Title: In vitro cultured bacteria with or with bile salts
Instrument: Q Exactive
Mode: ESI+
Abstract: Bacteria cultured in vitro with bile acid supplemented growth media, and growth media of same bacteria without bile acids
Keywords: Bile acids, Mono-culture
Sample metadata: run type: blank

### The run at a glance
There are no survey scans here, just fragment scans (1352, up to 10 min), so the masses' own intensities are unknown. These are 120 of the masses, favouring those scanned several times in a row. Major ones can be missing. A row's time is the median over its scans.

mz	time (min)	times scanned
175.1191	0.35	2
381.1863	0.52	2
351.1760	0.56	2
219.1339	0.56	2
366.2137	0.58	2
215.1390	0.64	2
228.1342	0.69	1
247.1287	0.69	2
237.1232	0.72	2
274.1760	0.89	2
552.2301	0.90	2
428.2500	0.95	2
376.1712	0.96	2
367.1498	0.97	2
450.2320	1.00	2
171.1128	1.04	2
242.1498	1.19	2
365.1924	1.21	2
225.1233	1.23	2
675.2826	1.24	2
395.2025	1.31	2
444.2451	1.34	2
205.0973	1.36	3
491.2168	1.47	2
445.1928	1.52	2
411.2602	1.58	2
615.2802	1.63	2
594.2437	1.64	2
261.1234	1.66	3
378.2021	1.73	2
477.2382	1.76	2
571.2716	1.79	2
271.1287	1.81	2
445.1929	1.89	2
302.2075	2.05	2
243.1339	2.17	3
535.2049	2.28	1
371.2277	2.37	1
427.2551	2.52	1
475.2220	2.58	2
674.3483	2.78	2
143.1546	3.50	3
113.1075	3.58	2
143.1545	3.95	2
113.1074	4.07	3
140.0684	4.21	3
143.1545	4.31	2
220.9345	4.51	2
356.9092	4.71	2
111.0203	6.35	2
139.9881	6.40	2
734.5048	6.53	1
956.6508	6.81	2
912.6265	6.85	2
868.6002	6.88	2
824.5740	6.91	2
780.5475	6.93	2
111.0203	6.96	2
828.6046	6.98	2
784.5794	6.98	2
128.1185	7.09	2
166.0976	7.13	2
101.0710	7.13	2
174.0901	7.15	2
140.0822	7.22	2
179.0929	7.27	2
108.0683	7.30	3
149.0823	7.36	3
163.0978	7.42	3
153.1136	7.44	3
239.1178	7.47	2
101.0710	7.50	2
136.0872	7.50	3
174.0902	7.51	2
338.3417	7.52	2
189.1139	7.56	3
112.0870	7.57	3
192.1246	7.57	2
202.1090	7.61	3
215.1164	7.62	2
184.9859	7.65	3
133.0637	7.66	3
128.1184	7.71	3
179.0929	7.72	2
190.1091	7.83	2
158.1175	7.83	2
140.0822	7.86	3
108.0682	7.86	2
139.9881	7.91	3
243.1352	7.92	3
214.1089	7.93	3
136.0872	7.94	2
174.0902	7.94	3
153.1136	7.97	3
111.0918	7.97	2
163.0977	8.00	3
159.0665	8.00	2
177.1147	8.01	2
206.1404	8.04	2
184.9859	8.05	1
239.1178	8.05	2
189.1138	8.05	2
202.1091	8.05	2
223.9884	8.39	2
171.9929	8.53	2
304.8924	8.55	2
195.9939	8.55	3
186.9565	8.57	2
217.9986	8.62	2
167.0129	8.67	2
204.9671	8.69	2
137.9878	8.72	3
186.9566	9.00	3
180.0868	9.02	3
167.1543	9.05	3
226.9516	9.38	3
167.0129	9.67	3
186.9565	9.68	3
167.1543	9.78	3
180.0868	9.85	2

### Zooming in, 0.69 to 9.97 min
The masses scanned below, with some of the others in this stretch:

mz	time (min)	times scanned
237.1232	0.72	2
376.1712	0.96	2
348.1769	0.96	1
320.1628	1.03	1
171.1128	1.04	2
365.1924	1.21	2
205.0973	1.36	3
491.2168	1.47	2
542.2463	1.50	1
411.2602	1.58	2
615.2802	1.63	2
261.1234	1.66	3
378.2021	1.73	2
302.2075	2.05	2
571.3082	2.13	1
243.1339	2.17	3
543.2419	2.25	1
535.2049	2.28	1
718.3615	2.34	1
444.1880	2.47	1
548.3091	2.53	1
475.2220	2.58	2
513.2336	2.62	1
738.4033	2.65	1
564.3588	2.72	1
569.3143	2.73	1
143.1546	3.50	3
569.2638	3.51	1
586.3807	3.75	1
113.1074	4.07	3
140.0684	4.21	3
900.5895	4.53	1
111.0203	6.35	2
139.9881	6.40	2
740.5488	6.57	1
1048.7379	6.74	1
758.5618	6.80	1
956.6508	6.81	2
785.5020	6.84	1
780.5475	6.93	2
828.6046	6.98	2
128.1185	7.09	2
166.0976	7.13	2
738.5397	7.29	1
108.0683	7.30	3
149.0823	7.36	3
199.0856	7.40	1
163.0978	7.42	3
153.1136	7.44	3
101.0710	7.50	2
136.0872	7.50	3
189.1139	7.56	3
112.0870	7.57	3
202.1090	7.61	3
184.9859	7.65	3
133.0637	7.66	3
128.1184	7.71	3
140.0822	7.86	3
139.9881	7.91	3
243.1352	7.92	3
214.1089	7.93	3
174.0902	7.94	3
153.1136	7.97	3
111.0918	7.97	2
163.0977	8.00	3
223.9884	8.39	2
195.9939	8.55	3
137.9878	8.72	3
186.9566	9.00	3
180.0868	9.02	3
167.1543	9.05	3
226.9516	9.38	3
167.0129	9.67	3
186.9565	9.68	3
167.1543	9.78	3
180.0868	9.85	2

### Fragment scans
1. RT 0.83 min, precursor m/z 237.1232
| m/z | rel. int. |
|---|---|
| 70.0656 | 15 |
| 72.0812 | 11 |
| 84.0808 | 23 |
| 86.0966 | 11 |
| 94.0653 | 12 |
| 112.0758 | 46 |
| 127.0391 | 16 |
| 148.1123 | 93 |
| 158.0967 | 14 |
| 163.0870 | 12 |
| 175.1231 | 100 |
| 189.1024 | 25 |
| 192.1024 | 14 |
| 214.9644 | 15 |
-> Ion formula probably C12H17N2O3+.
Peak assignments: 192.1024: C11H14NO2+ (CH3NO lost); 189.1024: C11H13N2O+ (CH4O2 lost); 175.1231: C11H15N2+ (CH2O3 lost); 163.0870: C9H11N2O+ (C3H6O2 lost); 158.0967: C11H12N+ (CH5NO3 lost); 148.1123: C10H14N+ (C2H3NO3 lost); 127.0391: C6H7O3+; 112.0758: C6H10NO+; 94.0653: C6H8N+; 86.0966: C5H12N+; 84.0808: C5H10N+; 72.0812: C4H10N+; 70.0656: C4H8N+

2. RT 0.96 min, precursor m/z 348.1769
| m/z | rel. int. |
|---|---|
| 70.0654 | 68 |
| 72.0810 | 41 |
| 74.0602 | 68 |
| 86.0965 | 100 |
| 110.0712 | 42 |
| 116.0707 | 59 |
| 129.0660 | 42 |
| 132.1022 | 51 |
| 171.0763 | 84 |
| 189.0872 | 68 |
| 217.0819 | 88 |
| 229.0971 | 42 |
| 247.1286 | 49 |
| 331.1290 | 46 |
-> [M+H]+ of C14H25N3O7; a weak lead is Thr-Asp-Ile, CCC(C)C(NC(=O)C(CC(=O)O)NC(=O)C(N)C(C)O)C(=O)O or something close to it. Class: Polypeptides.
Chance of each structure for C14H25N3O7 [M+H]+: 0.28 Thr-Asp-Ile, CCC(C)C(NC(=O)C(CC(=O)O)NC(=O)C(N)C(C)O)C(=O)O; 0.10 Thr-Asp-Leu, CC(C)CC(NC(=O)C(CC(=O)O)NC(=O)C(N)C(C)O)C(=O)O; 0.62 none of these
Peak assignments: 247.1286: C10H19N2O5+; 229.0971: C13H13N2O2+; 217.0819: C8H13N2O5+; 189.0872: C7H13N2O4+; 171.0763: C7H11N2O3+; 132.1022: C6H14NO2+; 129.0660: C5H9N2O2+; 116.0707: C5H10NO2+; 110.0712: C5H8N3+; 86.0965: C5H12N+; 74.0602: C3H8NO+; 72.0810: C4H10N+; 70.0654: C4H8N+

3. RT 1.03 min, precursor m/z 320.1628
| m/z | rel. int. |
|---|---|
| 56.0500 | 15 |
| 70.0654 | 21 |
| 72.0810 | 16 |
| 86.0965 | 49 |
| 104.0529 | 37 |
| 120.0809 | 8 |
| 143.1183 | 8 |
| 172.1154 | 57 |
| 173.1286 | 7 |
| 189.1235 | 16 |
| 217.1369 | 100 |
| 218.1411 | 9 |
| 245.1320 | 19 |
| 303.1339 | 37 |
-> [M+H]+ of C13H25N3O4S; a weak lead is Met-Leu-Gly, CSCCC(N)C(=O)NC(CC(C)C)C(=O)NCC(=O)O or something close to it. Class: Carboxylic acids and derivatives.
Chance of each structure for C13H25N3O4S [M+H]+: 0.18 Met-Leu-Gly, CSCCC(N)C(=O)NC(CC(C)C)C(=O)NCC(=O)O; 0.11 Met-Ile-Gly, CCC(C)C(NC(=O)C(N)CCSC)C(=O)NCC(=O)O; 0.71 none of these
Peak assignments: 245.1320: C11H21N2O2S+ (C2H5NO2 lost); 217.1369: C10H21N2OS+; 189.1235: C8H17N2O3+; 173.1286: C8H17N2O2+; 172.1154: C9H18NS+; 143.1183: C7H15N2O+; 120.0809: C8H10N+; 104.0529: C4H10NS+; 86.0965: C5H12N+; 72.0810: C4H10N+; 70.0654: C4H8N+; 56.0500: C3H6N+

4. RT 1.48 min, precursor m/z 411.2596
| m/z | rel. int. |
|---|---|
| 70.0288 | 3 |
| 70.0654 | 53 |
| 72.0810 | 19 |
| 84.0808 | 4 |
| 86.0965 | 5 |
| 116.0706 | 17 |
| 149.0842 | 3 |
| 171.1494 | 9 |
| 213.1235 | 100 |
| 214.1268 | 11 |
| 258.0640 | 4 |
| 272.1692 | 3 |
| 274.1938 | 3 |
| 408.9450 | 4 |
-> [M+H]+ of C20H34N4O5; probably CC(C)C(N)C(=O)NC(C(=O)N1CCCC1C(=O)N1CCCC1C(=O)O)C(C)C or a near isomer. Class: Polypeptides.
Peak assignments: 213.1235: C10H17N2O3+; 171.1494: C9H19N2O+; 116.0706: C5H10NO2+; 86.0965: C5H12N+; 84.0808: C5H10N+; 72.0810: C4H10N+; 70.0654: C4H8N+

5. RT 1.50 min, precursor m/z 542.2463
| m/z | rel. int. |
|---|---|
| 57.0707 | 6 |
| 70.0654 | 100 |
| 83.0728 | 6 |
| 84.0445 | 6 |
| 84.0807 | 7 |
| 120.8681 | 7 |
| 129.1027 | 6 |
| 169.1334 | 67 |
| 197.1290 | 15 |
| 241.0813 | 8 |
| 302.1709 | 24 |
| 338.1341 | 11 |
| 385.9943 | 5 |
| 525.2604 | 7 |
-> Likely formula C23H35N5O10 ([M+H]+, ion C23H36N5O10+).
Chance of each structure for C23H35N5O10 [M+H]+: 0.19 CC(C)C(NC(=O)C1CCCN1C(=O)C(CCC(=O)O)NC(=O)C1CCC(=O)N1)C(=O)NC(CO)C(=O)O (in silico); 0.81 none of these
Peak assignments: 338.1341: C15H20N3O6+; 302.1709: C13H24N3O5+; 241.0813: C10H13N2O5+; 197.1290: C10H17N2O2+; 169.1334: C9H17N2O+; 129.1027: C6H13N2O+; 84.0807: C5H10N+; 84.0445: C4H6NO+; 70.0654: C4H8N+; 57.0707: C4H9+

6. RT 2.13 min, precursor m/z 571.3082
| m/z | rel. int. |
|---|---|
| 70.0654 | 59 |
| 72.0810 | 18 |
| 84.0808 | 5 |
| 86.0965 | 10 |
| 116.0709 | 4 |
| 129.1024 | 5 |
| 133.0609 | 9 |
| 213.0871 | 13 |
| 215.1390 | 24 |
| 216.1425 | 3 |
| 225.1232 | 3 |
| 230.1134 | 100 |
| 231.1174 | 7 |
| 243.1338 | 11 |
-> Formula candidates: C25H43N6O9+, score 0.82. If right, neutral C25H42N6O9, [M+H]+. If C25H43N6O9+: peaks explained: 243.1338 C11H19N2O4+, 230.1134 C9H16N3O4+, 215.1390 C10H19N2O3+, 213.0871 C9H13N2O4+, 133.0609 C4H9N2O3+, 129.1024 C6H13N2O+, 86.0965 C5H12N+, 84.0808 C5H10N+, 72.0810 C4H10N+, 70.0654 C4H8N+. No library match.

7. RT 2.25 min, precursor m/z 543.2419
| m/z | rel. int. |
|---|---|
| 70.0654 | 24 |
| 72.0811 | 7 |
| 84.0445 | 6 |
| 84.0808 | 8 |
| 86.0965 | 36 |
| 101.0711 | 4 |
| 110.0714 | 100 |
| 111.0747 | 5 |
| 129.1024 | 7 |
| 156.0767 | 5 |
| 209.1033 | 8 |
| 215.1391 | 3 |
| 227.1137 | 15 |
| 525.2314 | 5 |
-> Ion formula probably C25H36N4NaO8+. This ion alone may not settle the call.
Peak assignments: 525.2314: C25H34N4NaO7+ (H2O lost); 227.1137: C9H15N4O3+; 209.1033: C9H13N4O2+; 156.0767: C6H10N3O2+; 129.1024: C6H13N2O+; 110.0714: C5H8N3+; 86.0965: C5H12N+; 84.0808: C5H10N+; 84.0445: C4H6NO+; 72.0811: C4H10N+; 70.0654: C4H8N+

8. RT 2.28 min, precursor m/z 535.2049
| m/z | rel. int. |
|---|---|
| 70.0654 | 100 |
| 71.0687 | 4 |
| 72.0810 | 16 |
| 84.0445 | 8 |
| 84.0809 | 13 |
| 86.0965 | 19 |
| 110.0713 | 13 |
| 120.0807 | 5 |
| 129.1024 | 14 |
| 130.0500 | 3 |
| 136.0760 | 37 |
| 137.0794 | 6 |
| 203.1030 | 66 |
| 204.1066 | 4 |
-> Small ions: 136.0760 C8H10NO+, 129.1024 C6H13N2O+, 110.0713 C5H8N3+, 86.0965 C5H12N+, 84.0809 C5H10N+, 84.0445 C4H6NO+, 72.0810 C4H10N+, 70.0654 C4H8N+. Formula: undetermined. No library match.

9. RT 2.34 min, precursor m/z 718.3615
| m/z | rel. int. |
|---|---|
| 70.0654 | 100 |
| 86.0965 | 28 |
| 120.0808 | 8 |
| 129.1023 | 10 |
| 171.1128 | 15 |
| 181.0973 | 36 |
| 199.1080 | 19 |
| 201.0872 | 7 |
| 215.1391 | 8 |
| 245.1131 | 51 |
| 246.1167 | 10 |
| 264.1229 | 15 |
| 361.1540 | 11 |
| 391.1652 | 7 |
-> Ion formula probably C30H52N7O13+. The call may need more than this one scan.
Peak assignments: 391.1652: C23H23N2O4+; 361.1540: C22H21N2O3+; 264.1229: C14H18NO4+; 245.1131: C10H17N2O5+; 215.1391: C10H19N2O3+; 201.0872: C8H13N2O4+; 199.1080: C9H15N2O3+; 181.0973: C9H13N2O2+; 171.1128: C8H15N2O2+; 129.1023: C6H13N2O+; 120.0808: C8H10N+; 86.0965: C5H12N+; 70.0654: C4H8N+

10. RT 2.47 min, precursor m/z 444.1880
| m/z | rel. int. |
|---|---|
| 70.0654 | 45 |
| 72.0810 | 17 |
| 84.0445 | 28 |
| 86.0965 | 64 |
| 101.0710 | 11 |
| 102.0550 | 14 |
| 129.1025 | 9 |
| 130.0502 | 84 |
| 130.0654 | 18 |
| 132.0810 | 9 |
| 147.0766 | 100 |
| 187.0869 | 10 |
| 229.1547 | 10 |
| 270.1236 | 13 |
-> Likely formula C21H25N5O6 ([M+H]+, ion C21H26N5O6+).
Chance of each structure for C21H25N5O6 [M+H]+: 0.12 NC(=O)CCC(NC(=O)C(Cc1c[nH]c2ccccc12)NC(=O)C1CCC(=O)N1)C(=O)O (in silico); 0.03 CC=C(NC(=O)C(Cc1c[nH]c2ccccc12)NC=O)C(=O)NC(CCC(N)=O)C(=O)O (in silico); 0.85 none of these
Peak assignments: 270.1236: C15H16N3O2+; 229.1547: C11H21N2O3+; 187.0869: C11H11N2O+; 147.0766: C5H11N2O3+; 132.0810: C9H10N+; 130.0654: C9H8N+; 130.0502: C5H8NO3+; 129.1025: C6H13N2O+; 102.0550: C4H8NO2+; 101.0710: C4H9N2O+; 86.0965: C5H12N+; 84.0445: C4H6NO+; 72.0810: C4H10N+; 70.0654: C4H8N+

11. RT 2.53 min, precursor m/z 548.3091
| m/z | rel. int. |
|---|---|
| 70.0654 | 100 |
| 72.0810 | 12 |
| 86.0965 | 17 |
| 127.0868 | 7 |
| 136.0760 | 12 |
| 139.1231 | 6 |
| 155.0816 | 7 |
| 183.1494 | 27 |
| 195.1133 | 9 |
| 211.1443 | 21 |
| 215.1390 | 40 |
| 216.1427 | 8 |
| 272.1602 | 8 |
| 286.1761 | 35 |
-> Small ions: 155.0816 C7H11N2O2+, 139.1231 C8H15N2+, 136.0760 C8H10NO+, 127.0868 C6H11N2O+, 86.0965 C5H12N+, 72.0810 C4H10N+, 70.0654 C4H8N+. Formula candidates: C30H43N3NaO5+, score 0.09. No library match.

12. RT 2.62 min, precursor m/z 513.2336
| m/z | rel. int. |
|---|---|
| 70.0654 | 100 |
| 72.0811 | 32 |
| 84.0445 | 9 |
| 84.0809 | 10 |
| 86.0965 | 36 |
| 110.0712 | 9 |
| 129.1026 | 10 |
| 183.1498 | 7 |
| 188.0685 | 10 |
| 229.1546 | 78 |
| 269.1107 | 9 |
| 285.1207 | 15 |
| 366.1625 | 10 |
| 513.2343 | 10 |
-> Ion formula probably C24H34N4NaO7+. This ion alone may not settle the call.
Peak assignments: 513.2343: precursor; 285.1207: C14H18N2NaO3+; 269.1107: C10H18N2NaO5+; 229.1546: C11H21N2O3+; 188.0685: C9H11NNaO2+; 183.1498: C10H19N2O+; 129.1026: C6H13N2O+; 110.0712: C5H8N3+; 86.0965: C5H12N+; 84.0809: C5H10N+; 84.0445: C4H6NO+; 72.0811: C4H10N+; 70.0654: C4H8N+

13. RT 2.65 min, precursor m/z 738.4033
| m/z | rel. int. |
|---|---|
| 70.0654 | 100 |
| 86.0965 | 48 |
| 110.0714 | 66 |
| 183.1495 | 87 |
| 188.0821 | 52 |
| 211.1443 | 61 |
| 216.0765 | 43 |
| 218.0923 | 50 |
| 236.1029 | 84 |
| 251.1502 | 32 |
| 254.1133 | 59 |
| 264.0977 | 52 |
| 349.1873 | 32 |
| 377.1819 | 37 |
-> Likely formula C34H55N7O11 ([M+H]+, ion C34H56N7O11+). This scan alone may not settle the call.
Peak assignments: 349.1873: C17H25N4O4+; 264.0977: C12H14N3O4+; 254.1133: C11H16N3O4+; 251.1502: C12H19N4O2+; 236.1029: C11H14N3O3+; 218.0923: C11H12N3O2+; 216.0765: C11H10N3O2+; 211.1443: C11H19N2O2+; 188.0821: C10H10N3O+; 183.1495: C10H19N2O+; 110.0714: C5H8N3+; 86.0965: C5H12N+; 70.0654: C4H8N+

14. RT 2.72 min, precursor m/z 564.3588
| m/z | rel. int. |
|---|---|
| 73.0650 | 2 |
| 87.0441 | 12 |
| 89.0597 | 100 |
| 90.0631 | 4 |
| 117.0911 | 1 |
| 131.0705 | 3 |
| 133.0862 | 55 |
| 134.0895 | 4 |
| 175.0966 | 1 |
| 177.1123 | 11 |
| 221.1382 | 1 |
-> Putatively dodecaethylene glycol (C24H50O13, [M+NH4]+): OCCOCCOCCOCCOCCOCCOCCOCCOCCOCCOCCOCCO. Class: Organooxygen compounds.
Peak assignments: 221.1382: C10H21O5+; 177.1123: C8H17O4+; 175.0966: C8H15O4+; 133.0862: C6H13O3+; 131.0705: C6H11O3+; 117.0911: C6H13O2+; 89.0597: C4H9O2+; 87.0441: C4H7O2+; 73.0650: C4H9O+

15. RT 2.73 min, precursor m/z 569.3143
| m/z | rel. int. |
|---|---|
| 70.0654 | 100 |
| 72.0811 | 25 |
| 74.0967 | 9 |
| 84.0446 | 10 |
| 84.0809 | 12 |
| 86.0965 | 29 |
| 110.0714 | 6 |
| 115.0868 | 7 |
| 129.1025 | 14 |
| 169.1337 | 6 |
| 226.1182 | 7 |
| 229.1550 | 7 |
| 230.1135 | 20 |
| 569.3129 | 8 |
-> Elutes with scan 14, and the two masses fit one molecule, C24H50O13, as [M+NH4]+ there and [M+Na]+ here. From this scan alone: Small ions: 169.1337 C9H17N2O+, 129.1025 C6H13N2O+, 115.0868 C5H11N2O+, 110.0714 C5H8N3+, 86.0965 C5H12N+, 84.0809 C5H10N+, 84.0446 C4H6NO+, 74.0967 C4H12N+, 72.0811 C4H10N+, 70.0654 C4H8N+. Formula: undetermined. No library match.

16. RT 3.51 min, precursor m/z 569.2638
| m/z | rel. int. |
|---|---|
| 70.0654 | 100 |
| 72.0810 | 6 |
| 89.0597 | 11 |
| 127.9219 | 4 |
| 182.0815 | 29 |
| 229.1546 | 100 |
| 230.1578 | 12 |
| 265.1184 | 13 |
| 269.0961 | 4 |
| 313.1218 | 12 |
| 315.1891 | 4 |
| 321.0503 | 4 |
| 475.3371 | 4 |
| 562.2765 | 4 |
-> Likely formula C26H40N4O8S ([M+H]+, ion C26H41N4O8S+). Class: Carboxylic acids and derivatives.
Peak assignments: 313.1218: C14H21N2O4S+; 265.1184: C13H17N2O4+; 229.1546: C11H21N2O3+; 182.0815: C9H12NO3+; 89.0597: C4H9O2+; 72.0810: C4H10N+; 70.0654: C4H8N+

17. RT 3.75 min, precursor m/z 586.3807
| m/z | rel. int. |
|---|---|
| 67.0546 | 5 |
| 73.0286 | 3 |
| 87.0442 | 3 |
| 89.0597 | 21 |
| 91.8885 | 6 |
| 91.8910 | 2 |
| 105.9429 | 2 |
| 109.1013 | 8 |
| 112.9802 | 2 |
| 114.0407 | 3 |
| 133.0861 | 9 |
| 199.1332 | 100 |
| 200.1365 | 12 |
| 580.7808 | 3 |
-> Likely formula C27H52O12 ([M+NH4]+, ion C27H56NO12+).
Peak assignments: 199.1332: C11H19O3+; 133.0861: C6H13O3+; 109.1013: C8H13+; 89.0597: C4H9O2+; 67.0546: C5H7+

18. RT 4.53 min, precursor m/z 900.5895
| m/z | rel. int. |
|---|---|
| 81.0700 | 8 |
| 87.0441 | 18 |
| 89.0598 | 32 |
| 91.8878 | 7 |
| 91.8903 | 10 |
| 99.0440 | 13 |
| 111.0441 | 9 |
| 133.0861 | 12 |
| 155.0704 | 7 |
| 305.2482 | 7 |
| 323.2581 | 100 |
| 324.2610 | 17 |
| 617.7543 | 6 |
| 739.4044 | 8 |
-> Small ions: 155.0704 C8H11O3+, 133.0861 C6H13O3+, 111.0441 C6H7O2+, 99.0440 C5H7O2+, 89.0598 C4H9O2+, 87.0441 C4H7O2+, 81.0700 C6H9+. Formula: undetermined. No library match.

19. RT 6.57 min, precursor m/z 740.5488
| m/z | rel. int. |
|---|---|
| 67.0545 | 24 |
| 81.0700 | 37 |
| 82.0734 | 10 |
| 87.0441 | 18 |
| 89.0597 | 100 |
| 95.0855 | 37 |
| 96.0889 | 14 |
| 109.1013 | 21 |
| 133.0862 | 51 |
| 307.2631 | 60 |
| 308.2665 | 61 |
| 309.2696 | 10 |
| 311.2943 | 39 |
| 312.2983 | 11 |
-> Small ions: 133.0862 C6H13O3+, 109.1013 C8H13+, 95.0855 C7H11+, 89.0597 C4H9O2+, 87.0441 C4H7O2+, 81.0700 C6H9+, 67.0545 C5H7+. Formula: undetermined. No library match.

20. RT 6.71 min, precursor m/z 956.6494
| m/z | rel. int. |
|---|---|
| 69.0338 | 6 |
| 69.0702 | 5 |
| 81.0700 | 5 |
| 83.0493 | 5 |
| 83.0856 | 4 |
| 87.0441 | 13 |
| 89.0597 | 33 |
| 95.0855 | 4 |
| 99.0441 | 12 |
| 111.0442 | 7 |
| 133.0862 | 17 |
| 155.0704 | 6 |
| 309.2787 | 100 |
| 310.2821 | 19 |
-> Ion formula probably C48H94NO17+.
Peak assignments: 309.2787: C20H37O2+; 155.0704: C8H11O3+; 133.0862: C6H13O3+; 111.0442: C6H7O2+; 99.0441: C5H7O2+; 95.0855: C7H11+; 89.0597: C4H9O2+; 87.0441: C4H7O2+; 83.0856: C6H11+; 83.0493: C5H7O+; 81.0700: C6H9+; 69.0702: C5H9+; 69.0338: C4H5O+

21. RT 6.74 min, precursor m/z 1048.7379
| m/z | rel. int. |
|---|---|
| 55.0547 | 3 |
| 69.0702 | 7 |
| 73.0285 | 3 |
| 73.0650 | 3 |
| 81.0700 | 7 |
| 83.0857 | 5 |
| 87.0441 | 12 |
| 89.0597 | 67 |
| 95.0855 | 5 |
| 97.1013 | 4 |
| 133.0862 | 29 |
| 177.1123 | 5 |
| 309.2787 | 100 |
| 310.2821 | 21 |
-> Ion formula probably C52H106NO19+.
Chance of each structure for C52H102O19 [M+NH4]+: 0.19 CCCCCCCCC=CCCCCCCCC(=O)OCCOCCOCCOCCOCCOCCOCCOCCOCCOCCOCCOCCOCCOCCOCCOCCOCCO (in silico); 0.81 none of these
Peak assignments: 309.2787: C20H37O2+; 177.1123: C8H17O4+; 133.0862: C6H13O3+; 95.0855: C7H11+; 89.0597: C4H9O2+; 87.0441: C4H7O2+; 83.0857: C6H11+; 81.0700: C6H9+; 69.0702: C5H9+

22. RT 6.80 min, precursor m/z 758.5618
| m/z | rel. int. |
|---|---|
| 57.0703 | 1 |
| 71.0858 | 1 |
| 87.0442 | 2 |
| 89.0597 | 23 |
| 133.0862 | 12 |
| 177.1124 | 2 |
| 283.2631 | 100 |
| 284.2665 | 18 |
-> [M+NH4]+ of C38H76O13; probably CCCCCCCCCCCCCCCC(=O)OCCOCCOCCOCCOCCOCCOCCOCCOCCOCCOCCO or a near isomer.
Peak assignments: 283.2631: C18H35O2+; 133.0862: C6H13O3+; 89.0597: C4H9O2+

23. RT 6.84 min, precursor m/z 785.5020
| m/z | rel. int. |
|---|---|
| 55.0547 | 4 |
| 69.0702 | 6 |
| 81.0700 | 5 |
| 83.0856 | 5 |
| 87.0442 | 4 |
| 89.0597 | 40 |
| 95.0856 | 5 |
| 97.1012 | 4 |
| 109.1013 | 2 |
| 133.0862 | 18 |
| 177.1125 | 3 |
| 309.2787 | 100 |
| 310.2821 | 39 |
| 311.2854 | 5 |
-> Comes out with scan 22, and the two masses fit one molecule, C38H76O13, as [M+NH4]+ there and [M+2Na-H]+ here. Without that clue: Likely formula C40H74O13 ([M+Na]+, ion C40H74NaO13+). This ion alone may not settle the call.
Peak assignments: 309.2787: C20H37O2+; 133.0862: C6H13O3+; 97.1012: C7H13+; 95.0856: C7H11+; 89.0597: C4H9O2+; 87.0442: C4H7O2+; 83.0856: C6H11+; 81.0700: C6H9+; 69.0702: C5H9+; 55.0547: C4H7+

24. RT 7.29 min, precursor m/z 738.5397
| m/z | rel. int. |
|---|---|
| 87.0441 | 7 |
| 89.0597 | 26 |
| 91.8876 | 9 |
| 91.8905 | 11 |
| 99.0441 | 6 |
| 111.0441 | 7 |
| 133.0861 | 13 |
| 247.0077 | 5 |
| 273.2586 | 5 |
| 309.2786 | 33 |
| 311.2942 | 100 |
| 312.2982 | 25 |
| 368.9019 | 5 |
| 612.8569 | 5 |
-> Small ions: 133.0861 C6H13O3+, 111.0441 C6H7O2+, 99.0441 C5H7O2+, 89.0597 C4H9O2+, 87.0441 C4H7O2+. Formula: undetermined. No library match.

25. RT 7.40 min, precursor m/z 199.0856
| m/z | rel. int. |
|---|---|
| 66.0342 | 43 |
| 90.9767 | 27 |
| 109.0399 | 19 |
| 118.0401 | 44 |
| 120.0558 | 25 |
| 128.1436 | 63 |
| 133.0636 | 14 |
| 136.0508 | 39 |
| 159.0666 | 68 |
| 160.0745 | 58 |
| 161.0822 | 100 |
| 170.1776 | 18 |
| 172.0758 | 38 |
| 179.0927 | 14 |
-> Mass differences fit HCN to 172.0758. Small ions: 159.0666 C8H7N4+, 109.0399 C5H5N2O+, 66.0342 C4H4N+. Formula: undetermined. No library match.

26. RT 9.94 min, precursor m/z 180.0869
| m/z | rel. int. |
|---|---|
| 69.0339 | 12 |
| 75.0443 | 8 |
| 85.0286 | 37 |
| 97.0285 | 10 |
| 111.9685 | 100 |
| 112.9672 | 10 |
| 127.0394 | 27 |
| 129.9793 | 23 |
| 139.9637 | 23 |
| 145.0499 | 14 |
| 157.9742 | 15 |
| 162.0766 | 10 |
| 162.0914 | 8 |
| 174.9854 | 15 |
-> Ion formula probably C6H14NO5+. Much of the strong signal is not assigned to this ion.

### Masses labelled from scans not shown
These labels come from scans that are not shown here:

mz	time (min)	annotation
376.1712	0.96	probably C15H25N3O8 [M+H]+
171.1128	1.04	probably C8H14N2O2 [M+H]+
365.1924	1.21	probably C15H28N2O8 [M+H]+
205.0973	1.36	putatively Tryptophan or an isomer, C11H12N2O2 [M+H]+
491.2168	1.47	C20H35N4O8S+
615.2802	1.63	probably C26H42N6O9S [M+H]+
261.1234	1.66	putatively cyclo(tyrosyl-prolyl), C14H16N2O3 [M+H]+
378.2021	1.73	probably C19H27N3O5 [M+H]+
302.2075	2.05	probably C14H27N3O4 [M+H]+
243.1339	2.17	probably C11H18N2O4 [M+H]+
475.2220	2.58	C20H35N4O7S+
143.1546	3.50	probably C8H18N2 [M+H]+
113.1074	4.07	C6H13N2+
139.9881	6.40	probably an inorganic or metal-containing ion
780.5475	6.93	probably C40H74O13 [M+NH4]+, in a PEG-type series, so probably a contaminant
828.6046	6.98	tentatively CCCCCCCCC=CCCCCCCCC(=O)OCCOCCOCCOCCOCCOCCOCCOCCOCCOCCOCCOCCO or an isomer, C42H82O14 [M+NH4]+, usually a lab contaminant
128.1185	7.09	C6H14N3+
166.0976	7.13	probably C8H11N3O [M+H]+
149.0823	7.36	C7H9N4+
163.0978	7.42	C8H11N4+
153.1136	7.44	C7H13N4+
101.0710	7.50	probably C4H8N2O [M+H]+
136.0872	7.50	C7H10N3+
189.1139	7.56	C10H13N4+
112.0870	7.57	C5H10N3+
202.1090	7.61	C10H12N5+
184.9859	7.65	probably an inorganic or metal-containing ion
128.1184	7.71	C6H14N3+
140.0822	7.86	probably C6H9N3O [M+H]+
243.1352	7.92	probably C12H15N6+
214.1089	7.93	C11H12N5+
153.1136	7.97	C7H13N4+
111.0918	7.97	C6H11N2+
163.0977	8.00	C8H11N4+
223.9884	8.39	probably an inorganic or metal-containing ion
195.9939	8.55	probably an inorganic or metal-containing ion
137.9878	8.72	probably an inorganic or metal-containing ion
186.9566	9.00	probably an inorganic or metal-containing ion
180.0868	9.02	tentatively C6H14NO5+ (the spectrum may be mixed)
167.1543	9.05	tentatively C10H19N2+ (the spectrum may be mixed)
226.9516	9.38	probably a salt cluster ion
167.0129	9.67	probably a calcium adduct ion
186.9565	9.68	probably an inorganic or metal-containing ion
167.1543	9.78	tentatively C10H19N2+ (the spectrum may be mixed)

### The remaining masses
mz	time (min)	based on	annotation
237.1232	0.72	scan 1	tentatively C12H17N2O3+
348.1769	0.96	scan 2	tentatively Thr-Asp-Ile or an isomer, C14H25N3O7 [M+H]+
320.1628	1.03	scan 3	tentatively Met-Leu-Gly or an isomer, C13H25N3O4S [M+H]+
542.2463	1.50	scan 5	probably C23H35N5O10 [M+H]+
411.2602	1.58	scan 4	likely CC(C)C(N)C(=O)NC(C(=O)N1CCCC1C(=O)N1CCCC1C(=O)O)C(C)C or an isomer, C20H34N4O5 [M+H]+
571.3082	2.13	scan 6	unknown
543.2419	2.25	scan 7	tentatively C25H36N4NaO8+
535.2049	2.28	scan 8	unknown
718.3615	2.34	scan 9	tentatively C30H52N7O13+
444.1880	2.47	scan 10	probably C21H25N5O6 [M+H]+
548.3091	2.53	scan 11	unknown
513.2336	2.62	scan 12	tentatively C24H34N4NaO7+
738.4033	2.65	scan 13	probably C34H55N7O11 [M+H]+
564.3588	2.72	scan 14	putatively dodecaethylene glycol, C24H50O13 [M+NH4]+, usually a lab contaminant
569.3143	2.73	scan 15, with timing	probably [M+Na]+ of the molecule that gives 564.3588 (putatively dodecaethylene glycol), usually a lab contaminant
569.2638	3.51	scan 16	probably C26H40N4O8S [M+H]+
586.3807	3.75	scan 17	probably C27H52O12 [M+NH4]+, in a PEG-type series, so probably a contaminant
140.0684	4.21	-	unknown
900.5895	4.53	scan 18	unknown
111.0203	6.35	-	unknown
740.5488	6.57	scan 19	unknown
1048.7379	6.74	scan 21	tentatively C52H106NO19+, in a PEG-type series, so probably a contaminant
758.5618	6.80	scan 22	likely CCCCCCCCCCCCCCCC(=O)OCCOCCOCCOCCOCCOCCOCCOCCOCCOCCOCCO or an isomer, C38H76O13 [M+NH4]+, usually a lab contaminant
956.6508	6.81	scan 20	tentatively C48H94NO17+, in a PEG-type series, so probably a contaminant
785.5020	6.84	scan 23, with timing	probably C40H74O13 [M+Na]+, though it may just be [M+2Na-H]+ of the molecule that gives 758.5618 (C38H76O13), usually a lab contaminant
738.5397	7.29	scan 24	unknown
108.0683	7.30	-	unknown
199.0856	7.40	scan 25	unknown
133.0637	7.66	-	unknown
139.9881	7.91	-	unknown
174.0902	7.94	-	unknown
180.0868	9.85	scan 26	tentatively C6H14NO5+ (the spectrum may be mixed)

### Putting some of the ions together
- At 2.72 min, 2 masses probably come from one molecule, putatively dodecaethylene glycol (C24H50O13), usually a lab contaminant: 564.3588 [M+NH4]+ and 569.3143 [M+Na]+.